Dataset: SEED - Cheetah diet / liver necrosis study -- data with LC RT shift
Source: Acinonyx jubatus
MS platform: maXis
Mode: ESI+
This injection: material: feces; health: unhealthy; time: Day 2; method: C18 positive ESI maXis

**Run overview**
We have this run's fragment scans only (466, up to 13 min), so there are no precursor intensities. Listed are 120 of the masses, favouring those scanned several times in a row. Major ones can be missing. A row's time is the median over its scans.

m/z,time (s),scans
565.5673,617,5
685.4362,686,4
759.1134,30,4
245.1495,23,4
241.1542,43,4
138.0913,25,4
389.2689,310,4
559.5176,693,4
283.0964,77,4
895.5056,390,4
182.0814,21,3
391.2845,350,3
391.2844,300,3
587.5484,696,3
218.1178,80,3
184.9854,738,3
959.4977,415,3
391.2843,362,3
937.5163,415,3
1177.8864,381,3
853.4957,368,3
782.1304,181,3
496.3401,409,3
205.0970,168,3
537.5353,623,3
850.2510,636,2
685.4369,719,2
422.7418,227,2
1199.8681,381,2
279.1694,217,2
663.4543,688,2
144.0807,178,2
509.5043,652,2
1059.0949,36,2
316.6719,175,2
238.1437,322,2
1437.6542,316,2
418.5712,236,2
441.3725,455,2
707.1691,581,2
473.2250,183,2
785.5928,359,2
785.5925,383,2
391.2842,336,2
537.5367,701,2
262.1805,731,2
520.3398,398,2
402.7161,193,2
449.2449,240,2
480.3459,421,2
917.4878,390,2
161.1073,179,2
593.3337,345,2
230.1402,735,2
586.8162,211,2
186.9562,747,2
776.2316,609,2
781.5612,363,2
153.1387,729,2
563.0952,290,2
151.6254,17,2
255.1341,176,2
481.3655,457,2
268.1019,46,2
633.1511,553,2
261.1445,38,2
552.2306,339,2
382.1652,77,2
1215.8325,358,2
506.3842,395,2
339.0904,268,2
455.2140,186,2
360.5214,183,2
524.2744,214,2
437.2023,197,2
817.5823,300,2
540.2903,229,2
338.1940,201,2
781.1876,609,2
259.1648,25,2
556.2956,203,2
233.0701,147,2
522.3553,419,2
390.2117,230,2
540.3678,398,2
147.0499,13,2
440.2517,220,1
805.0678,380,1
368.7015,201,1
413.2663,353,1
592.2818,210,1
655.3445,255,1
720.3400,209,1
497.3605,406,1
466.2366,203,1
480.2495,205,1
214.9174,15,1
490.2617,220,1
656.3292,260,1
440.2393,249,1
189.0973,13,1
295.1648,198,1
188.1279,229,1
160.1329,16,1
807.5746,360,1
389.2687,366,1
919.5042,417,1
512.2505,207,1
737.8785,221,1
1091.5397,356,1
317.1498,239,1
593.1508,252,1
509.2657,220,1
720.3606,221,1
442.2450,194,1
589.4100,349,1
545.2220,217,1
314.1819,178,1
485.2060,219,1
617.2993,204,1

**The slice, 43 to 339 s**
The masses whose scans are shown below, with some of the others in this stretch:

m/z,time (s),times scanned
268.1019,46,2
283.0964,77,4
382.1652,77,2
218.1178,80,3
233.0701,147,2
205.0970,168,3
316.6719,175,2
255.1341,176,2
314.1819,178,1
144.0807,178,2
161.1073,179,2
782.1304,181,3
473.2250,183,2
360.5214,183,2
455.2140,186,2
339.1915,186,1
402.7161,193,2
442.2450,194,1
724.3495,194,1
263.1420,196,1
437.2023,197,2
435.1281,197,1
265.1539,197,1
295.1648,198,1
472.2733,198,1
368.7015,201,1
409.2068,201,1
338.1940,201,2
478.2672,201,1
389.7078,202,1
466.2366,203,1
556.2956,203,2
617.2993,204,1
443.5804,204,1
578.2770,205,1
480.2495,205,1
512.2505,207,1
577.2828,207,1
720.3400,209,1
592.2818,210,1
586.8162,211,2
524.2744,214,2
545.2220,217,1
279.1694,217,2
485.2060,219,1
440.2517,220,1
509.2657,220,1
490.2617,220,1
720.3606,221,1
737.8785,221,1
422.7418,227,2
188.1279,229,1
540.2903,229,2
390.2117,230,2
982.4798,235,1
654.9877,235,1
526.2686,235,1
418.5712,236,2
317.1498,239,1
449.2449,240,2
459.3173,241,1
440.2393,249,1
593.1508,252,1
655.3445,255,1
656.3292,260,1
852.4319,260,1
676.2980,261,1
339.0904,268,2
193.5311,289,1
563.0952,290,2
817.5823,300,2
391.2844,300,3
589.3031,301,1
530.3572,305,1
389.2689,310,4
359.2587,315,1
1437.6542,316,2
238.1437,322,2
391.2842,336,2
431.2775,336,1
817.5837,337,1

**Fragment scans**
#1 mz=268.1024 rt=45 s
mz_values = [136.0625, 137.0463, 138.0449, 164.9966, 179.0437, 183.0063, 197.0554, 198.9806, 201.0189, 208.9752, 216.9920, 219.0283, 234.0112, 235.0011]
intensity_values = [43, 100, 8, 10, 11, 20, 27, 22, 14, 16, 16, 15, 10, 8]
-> Best ion formula, uncertain: C10H14N5O4+. Estimated probability 0.78.
Fragment ions:
136.0625 C5H6N5+
137.0463 C5H5N4O+
179.0437 C6H5N5O2+•
197.0554 C8H9N2O4+ loss of C2H5N3
Structure candidates for C10H13N5O4 [M+H]+, most likely first:
Adenosine, Nc1ncnc2c1ncn2C1OC(CO)C(O)C1O: 18%
2-(6-aminopurin-9-yl)-5-methoxyoxolane-3,4-diol, COC1OC(n2cnc3c(N)ncnc32)C(O)C1O: 5%
something else: 77%

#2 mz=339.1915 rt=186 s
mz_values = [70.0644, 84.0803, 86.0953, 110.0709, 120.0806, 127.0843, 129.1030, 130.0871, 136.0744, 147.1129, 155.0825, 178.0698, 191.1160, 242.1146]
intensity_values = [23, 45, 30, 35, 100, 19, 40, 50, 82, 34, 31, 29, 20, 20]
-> Best ion formula, uncertain: C17H27N2O5+. Estimated probability 0.63.
Fragment ions:
70.0644 C4H8N+
84.0803 C5H10N+
120.0806 C8H10N+
129.1030 C6H13N2O+
130.0871 C6H12NO2+
147.1129 C6H15N2O2+
242.1146 C12H18O5+•

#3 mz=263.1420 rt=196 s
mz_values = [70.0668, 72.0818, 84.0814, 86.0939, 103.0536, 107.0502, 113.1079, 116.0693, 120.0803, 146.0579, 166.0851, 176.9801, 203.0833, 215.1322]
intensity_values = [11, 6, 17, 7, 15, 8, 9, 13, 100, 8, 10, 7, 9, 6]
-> Tentatively Leu-met, CSCCC(NC(=O)C(N)CC(C)C)C(=O)O or a related isomer (C11H22N2O3S, [M+H]+). Estimated probability 0.66. Likely class: Carboxylic acids and derivatives. This scan alone may not settle the call.
Fragment ions:
84.0814 C5H10N+
103.0536 C8H7+
113.1079 C6H13N2+
120.0803 C8H10N+
Structure candidates for C11H22N2O3S [M+H]+, most likely first:
Leu-met, CSCCC(NC(=O)C(N)CC(C)C)C(=O)O: 15%
H-Ile-Met-OH, CCC(C)C(N)C(=O)NC(CCSC)C(=O)O: 8%
something else: 77%

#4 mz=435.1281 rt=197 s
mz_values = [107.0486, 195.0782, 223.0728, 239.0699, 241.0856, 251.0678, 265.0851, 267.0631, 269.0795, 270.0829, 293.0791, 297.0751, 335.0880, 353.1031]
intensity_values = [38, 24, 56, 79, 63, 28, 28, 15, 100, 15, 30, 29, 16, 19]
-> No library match. Formula: undetermined.

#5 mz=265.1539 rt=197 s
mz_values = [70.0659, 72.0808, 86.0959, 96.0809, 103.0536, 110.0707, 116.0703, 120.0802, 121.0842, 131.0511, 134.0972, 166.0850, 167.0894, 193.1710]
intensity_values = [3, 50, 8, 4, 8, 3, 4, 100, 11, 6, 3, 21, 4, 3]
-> C14H21N2O3+; most likely C14H20N2O3 as [M+H]+. No structure assigned. Estimated probability 0.98.
Fragment ions:
72.0808 C4H10N+
86.0959 C5H12N+
103.0536 C8H7+
120.0802 C8H10N+
Structure candidates for C14H20N2O3 [M+H]+, most likely first:
Valylphenylalanine, CC(C)C(N)C(=O)NC(Cc1ccccc1)C(=O)O: 10%
something else: 90%

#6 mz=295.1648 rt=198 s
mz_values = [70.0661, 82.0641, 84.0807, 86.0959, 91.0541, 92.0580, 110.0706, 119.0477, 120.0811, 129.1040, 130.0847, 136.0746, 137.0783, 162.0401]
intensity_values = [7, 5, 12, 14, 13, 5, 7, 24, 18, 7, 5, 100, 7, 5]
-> The ion is C15H23N2O4+. This scan alone may not settle the call.

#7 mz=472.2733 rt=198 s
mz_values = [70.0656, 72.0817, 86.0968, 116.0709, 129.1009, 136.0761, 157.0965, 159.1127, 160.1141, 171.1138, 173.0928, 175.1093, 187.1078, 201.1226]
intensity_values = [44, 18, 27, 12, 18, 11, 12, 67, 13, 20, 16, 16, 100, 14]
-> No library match. Formula: undetermined. Fragments with one fitting formula: 159.1127 C7H15N2O2+, 136.0761 C8H10NO+, 116.0709 C5H10NO2+, 86.0968 C5H12N+, 70.0656 C4H8N+.

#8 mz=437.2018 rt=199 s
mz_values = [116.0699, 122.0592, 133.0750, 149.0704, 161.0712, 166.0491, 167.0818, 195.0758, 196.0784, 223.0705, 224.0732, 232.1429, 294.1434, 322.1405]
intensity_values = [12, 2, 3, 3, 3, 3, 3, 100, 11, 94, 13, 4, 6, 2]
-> Best ion formula, uncertain: C20H29N4O7+. Estimated probability 0.58.
Fragment ions:
116.0699 C5H10NO2+
195.0758 C9H11N2O3+
223.0705 C10H11N2O4+

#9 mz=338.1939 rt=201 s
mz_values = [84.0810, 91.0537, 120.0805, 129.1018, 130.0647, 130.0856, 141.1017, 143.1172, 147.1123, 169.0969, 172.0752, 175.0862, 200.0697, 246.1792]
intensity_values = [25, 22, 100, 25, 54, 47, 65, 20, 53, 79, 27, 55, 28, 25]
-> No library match. Formula: undetermined. Fragments with one fitting formula: 147.1123 C6H15N2O2+, 130.0647 C9H8N+, 129.1018 C6H13N2O+, 120.0805 C8H10N+, 91.0537 C7H7+, 84.0810 C5H10N+.

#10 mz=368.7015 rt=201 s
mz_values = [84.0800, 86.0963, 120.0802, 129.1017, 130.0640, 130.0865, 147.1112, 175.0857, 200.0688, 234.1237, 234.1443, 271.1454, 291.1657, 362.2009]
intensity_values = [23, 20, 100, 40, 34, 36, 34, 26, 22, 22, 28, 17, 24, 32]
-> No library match. Formula: undetermined. Fragments with one fitting formula: 130.0865 C6H12NO2+, 120.0802 C8H10N+, 86.0963 C5H12N+.

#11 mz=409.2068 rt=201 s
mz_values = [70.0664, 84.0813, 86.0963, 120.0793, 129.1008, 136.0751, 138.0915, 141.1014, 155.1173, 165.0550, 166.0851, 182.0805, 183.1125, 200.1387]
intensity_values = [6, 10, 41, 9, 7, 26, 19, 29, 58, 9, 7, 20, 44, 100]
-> Tentatively Asn-Leu-Tyr, CC(C)CC(NC(=O)C(N)CC(N)=O)C(=O)NC(Cc1ccc(O)cc1)C(=O)O or a related isomer (C19H28N4O6, [M+H]+). Estimated probability 0.52. Likely class: Polypeptides.
Fragment ions:
84.0813 C5H10N+
86.0963 C5H12N+
136.0751 C8H10NO+
138.0915 C8H12NO+
141.1014 C7H13N2O+
155.1173 C8H15N2O+
165.0550 C9H9O3+
182.0805 C9H12NO3+
183.1125 C9H15N2O2+
200.1387 C9H18N3O2+
Structure candidates for C19H28N4O6 [M+H]+, most likely first:
Asn-Leu-Tyr, CC(C)CC(NC(=O)C(N)CC(N)=O)C(=O)NC(Cc1ccc(O)cc1)C(=O)O: 42%
Asn-Ile-Tyr, CCC(C)C(NC(=O)C(N)CC(N)=O)C(=O)NC(Cc1ccc(O)cc1)C(=O)O: 10%
something else: 48%

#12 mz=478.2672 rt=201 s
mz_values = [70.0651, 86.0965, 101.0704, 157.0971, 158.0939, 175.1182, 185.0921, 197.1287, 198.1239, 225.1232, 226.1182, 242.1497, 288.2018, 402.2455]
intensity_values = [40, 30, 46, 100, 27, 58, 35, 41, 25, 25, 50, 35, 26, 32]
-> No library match. Formula: undetermined. Fragments with one fitting formula: 157.0971 C7H13N2O2+, 101.0704 C4H9N2O+, 86.0965 C5H12N+, 70.0651 C4H8N+.

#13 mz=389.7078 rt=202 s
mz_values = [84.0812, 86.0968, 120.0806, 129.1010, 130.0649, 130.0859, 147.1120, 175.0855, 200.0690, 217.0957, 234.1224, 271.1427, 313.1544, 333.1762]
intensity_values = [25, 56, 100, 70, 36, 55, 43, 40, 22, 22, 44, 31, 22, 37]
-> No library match. Formula: undetermined. Fragments with one fitting formula: 130.0859 C6H12NO2+, 130.0649 C9H8N+, 120.0806 C8H10N+, 86.0968 C5H12N+, 84.0812 C5H10N+.

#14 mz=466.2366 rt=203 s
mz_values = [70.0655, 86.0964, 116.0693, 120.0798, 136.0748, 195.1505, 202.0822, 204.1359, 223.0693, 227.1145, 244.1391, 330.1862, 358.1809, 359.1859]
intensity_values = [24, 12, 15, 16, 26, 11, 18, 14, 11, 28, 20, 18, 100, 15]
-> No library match. Formula: undetermined. Fragments with one fitting formula: 86.0964 C5H12N+, 70.0655 C4H8N+.

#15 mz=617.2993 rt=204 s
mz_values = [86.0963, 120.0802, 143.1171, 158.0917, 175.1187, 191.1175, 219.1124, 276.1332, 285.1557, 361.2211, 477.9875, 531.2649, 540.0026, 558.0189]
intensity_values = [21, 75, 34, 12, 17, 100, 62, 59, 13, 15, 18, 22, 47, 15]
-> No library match. Formula: undetermined. Fragments with one fitting formula: 120.0802 C8H10N+, 86.0963 C5H12N+.

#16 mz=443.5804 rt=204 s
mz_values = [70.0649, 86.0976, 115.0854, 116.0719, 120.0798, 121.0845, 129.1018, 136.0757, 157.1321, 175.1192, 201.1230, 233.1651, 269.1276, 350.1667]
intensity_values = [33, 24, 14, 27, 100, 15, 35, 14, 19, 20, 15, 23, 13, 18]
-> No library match. Formula: undetermined. Fragments with one fitting formula: 136.0757 C8H10NO+, 129.1018 C6H13N2O+, 70.0649 C4H8N+.

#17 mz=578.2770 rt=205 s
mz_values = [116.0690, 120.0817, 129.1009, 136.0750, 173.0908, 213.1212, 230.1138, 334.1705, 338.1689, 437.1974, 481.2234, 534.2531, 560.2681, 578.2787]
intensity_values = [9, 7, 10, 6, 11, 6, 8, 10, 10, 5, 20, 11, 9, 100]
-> C25H41N5NaO9+; most likely C25H41N5O9 as [M+Na]+. No structure assigned. This ion alone may not settle the call. Estimated probability 0.83.
Fragment ions:
120.0817 C8H10N+
136.0750 C8H10NO+
213.1212 C8H18N2NaO3+
230.1138 C9H16N3O4+
334.1705 C10H25N5NaO6+
338.1689 C14H25N3NaO5+
534.2531 C23H37N5NaO8+ loss of C2H4O
560.2681 C25H39N5NaO8+ loss of H2O
578.2787 C25H41N5NaO9+ (precursor)

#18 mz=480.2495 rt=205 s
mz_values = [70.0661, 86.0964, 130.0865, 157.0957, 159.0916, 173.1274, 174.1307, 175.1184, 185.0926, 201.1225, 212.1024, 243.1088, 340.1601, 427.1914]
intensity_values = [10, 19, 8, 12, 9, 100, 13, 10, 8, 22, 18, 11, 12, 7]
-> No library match. Formula: undetermined. Fragments with one fitting formula: 159.0916 C10H11N2+, 130.0865 C6H12NO2+, 86.0964 C5H12N+.

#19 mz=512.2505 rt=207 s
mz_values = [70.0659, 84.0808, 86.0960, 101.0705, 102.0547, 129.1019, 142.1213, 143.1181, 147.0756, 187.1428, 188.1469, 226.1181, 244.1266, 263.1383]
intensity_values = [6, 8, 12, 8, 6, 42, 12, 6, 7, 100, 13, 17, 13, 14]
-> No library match. Formula candidates: C26H34N5O6+, score 0.10. Fragments with one fitting formula: 143.1181 C7H15N2O+, 129.1019 C6H13N2O+, 102.0547 C4H8NO2+, 101.0705 C4H9N2O+, 86.0960 C5H12N+, 84.0808 C5H10N+.

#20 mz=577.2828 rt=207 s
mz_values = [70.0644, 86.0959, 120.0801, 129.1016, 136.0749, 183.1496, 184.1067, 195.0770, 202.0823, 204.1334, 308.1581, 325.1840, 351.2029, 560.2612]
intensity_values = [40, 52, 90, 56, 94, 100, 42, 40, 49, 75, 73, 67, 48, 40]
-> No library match. Formula: undetermined. Fragments with one fitting formula: 120.0801 C8H10N+, 86.0959 C5H12N+.

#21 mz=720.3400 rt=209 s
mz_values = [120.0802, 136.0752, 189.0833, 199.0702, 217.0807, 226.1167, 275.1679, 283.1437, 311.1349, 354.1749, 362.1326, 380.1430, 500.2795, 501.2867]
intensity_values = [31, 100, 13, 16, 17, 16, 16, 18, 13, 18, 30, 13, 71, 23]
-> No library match. Formula: undetermined. Fragments with one fitting formula: 120.0802 C8H10N+.

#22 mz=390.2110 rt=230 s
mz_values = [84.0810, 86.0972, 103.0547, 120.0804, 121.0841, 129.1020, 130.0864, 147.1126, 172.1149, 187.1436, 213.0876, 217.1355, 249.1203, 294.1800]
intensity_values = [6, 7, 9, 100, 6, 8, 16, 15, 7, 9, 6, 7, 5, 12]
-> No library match. Formula: undetermined. Fragments with one fitting formula: 147.1126 C6H15N2O2+, 130.0864 C6H12NO2+, 129.1020 C6H13N2O+, 120.0804 C8H10N+, 103.0547 C8H7+, 84.0810 C5H10N+.

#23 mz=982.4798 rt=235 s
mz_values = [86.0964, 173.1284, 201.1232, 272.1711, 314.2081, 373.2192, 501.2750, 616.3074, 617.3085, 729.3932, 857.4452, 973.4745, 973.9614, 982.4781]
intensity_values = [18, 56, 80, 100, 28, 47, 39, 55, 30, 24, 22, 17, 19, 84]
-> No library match. Formula: undetermined. Fragments with one fitting formula: 173.1284 C8H17N2O2+, 86.0964 C5H12N+.

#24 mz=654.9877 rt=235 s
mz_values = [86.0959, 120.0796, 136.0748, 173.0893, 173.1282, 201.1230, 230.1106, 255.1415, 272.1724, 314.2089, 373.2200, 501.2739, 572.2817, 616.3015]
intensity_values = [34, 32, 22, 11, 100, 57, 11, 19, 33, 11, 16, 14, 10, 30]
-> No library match. Formula: undetermined. Fragments with one fitting formula: 173.1282 C8H17N2O2+, 86.0959 C5H12N+.

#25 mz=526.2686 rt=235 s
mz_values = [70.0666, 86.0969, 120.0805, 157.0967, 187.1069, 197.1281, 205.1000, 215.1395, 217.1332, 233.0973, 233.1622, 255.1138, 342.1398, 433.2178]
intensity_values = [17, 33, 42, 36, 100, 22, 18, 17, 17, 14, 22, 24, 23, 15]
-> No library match. Formula: undetermined. Fragments with one fitting formula: 120.0805 C8H10N+, 86.0969 C5H12N+.

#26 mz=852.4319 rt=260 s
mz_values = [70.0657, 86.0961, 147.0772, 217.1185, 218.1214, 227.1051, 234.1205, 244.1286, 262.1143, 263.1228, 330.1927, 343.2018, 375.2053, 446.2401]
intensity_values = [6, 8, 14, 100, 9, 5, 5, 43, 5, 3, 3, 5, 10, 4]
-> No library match. Formula: undetermined. Fragments with one fitting formula: 86.0961 C5H12N+, 70.0657 C4H8N+.

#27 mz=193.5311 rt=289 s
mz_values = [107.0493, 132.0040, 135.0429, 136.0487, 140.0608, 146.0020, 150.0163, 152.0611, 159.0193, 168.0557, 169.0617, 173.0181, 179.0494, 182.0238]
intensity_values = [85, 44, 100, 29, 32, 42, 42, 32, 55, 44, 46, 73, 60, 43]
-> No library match. Formula: undetermined.

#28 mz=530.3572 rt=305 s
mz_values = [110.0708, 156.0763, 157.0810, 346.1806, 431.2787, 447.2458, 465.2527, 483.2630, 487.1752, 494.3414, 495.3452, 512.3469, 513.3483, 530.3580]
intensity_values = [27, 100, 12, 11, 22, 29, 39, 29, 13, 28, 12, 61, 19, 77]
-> Tentatively His-DCA, CC(CCC(=O)NC(Cc1cnc[nH]1)C(=O)O)C1CCC2C3CCC4CC(O)CCC4(C)C3CC(O)C12C or a related isomer (C30H47N3O5, [M+H]+). This scan alone may not settle the call. Estimated probability 0.55.
Fragment ions:
110.0708 C5H8N3+
156.0763 C6H10N3O2+
431.2787 C26H39O5+ loss of C4H9N3
512.3469 C30H46N3O4+ loss of H2O
530.3580 C30H48N3O5+ (precursor)

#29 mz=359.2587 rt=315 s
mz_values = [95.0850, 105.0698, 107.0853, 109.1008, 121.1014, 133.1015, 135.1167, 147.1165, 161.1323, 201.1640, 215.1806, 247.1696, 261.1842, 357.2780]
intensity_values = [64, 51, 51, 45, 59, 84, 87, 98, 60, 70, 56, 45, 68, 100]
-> Best ion formula, uncertain: C23H35O3+. Estimated probability 0.90. Likely class: Steroids and steroid derivatives.
Fragment ions:
95.0850 C7H11+
105.0698 C8H9+
107.0853 C8H11+
109.1008 C8H13+
121.1014 C9H13+
133.1015 C10H13+
135.1167 C10H15+
147.1165 C11H15+
161.1323 C12H17+
201.1640 C15H21+
247.1696 C16H23O2+
261.1842 C17H25O2+ loss of C6H10O
Structure candidates for C23H34O3 [M+H]+, most likely first:
CC(=O)OC1CCC2(C)C(CCC3C2CCC24CCC(=O)C2CCC34)C1: 10%
something else: 90%

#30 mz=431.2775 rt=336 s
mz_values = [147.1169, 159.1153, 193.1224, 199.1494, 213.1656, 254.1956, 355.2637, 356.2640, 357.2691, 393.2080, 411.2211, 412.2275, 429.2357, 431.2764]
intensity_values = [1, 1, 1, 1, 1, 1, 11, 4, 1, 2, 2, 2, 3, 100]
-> [M+Na]+ of C24H40O5: cholic acid, CC(CCC(=O)O)C1CCC2C3C(O)CC4CC(O)CCC4(C)C3CC(O)C12C, or an isomer much like it.

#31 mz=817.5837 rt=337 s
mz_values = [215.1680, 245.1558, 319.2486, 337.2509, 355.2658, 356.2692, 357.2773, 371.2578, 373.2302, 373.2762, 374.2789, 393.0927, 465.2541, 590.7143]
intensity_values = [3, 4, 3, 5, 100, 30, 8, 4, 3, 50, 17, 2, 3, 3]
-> Elutes with scan 30, and the two masses fit one molecule, C24H40O5, as [M+Na]+ there and [2M+H]+ here. The ion is then C48H81O10+.

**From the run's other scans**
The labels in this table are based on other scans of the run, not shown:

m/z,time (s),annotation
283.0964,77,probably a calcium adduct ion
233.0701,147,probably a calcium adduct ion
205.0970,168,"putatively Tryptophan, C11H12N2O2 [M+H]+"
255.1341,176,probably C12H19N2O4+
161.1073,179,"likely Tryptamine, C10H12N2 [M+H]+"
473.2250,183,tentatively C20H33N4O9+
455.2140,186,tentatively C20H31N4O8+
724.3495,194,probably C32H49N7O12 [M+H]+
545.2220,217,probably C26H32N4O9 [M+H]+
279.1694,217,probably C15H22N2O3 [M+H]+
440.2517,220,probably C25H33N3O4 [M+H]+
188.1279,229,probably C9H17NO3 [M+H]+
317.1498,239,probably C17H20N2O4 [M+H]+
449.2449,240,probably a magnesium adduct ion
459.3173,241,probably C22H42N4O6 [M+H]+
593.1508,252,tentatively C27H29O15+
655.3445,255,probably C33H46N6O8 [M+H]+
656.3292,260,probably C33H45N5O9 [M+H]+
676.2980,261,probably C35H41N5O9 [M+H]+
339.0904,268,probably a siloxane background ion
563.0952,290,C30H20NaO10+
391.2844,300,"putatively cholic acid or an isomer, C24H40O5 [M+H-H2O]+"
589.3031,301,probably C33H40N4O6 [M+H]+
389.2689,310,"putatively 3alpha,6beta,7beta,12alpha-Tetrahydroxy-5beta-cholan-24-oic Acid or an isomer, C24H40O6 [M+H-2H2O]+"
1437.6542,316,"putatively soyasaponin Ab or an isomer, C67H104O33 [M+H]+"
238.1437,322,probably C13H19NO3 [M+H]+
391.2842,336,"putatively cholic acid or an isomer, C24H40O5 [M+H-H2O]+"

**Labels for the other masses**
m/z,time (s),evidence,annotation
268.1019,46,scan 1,tentatively C10H14N5O4+
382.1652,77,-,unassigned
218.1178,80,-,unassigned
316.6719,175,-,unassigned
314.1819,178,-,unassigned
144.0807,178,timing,probably [M+H-NH3]+ of the molecule that gives 161.1073 (likely Tryptamine)
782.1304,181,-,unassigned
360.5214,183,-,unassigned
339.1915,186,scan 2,tentatively C17H27N2O5+
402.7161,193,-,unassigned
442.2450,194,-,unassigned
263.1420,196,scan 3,"tentatively Leu-met or an isomer, C11H22N2O3S [M+H]+"
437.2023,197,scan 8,tentatively C20H29N4O7+
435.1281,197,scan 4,unassigned
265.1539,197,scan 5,probably C14H20N2O3 [M+H]+
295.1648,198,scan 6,probably C15H23N2O4+
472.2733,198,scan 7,unassigned
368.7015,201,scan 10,unassigned
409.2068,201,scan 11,"tentatively Asn-Leu-Tyr or an isomer, C19H28N4O6 [M+H]+"
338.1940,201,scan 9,unassigned
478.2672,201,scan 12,unassigned
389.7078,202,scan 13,unassigned
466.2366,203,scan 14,unassigned
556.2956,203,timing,probably [M+H]+ of the molecule that gives 578.2770 (C25H41N5O9)
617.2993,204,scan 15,unassigned
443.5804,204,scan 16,unassigned
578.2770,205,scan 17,probably C25H41N5O9 [M+Na]+
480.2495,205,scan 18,unassigned
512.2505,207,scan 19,unassigned
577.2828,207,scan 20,unassigned
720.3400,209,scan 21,unassigned
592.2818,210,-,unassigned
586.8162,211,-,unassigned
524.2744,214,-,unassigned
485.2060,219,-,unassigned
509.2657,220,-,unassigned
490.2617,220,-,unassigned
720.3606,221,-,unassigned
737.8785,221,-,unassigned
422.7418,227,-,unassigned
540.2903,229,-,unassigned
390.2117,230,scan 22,unassigned
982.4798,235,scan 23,unassigned
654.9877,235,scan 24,unassigned
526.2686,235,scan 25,unassigned
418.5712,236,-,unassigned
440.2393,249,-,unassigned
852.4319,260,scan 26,unassigned
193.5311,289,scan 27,unassigned
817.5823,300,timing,probably [2M+H]+ of the molecule that gives 391.2844 (putatively cholic acid or an isomer)
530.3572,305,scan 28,"tentatively His-DCA or an isomer, C30H47N3O5 [M+H]+"
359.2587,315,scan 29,tentatively C23H35O3+
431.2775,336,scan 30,"likely cholic acid or an isomer, C24H40O5 [M+Na]+"
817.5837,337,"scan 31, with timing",probably [2M+H]+ of the molecule that gives 431.2775 (likely cholic acid or an isomer)

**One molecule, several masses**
- At 179 s, 2 masses probably come from one molecule, likely Tryptamine (C10H12N2): 161.1073 [M+H]+ and 144.0807 [M+H-NH3]+.
- At 205 s, 2 masses probably come from one molecule, C25H41N5O9: 578.2770 [M+Na]+ and 556.2956 [M+H]+.
- At 300 s, 2 masses probably come from one molecule, putatively cholic acid or an isomer (C24H40O5): 391.2844 [M+H-H2O]+ and 817.5823 [2M+H]+.
- At 336 s, 2 masses probably come from one molecule, likely cholic acid or an isomer (C24H40O5): 431.2775 [M+Na]+ and 817.5837 [2M+H]+.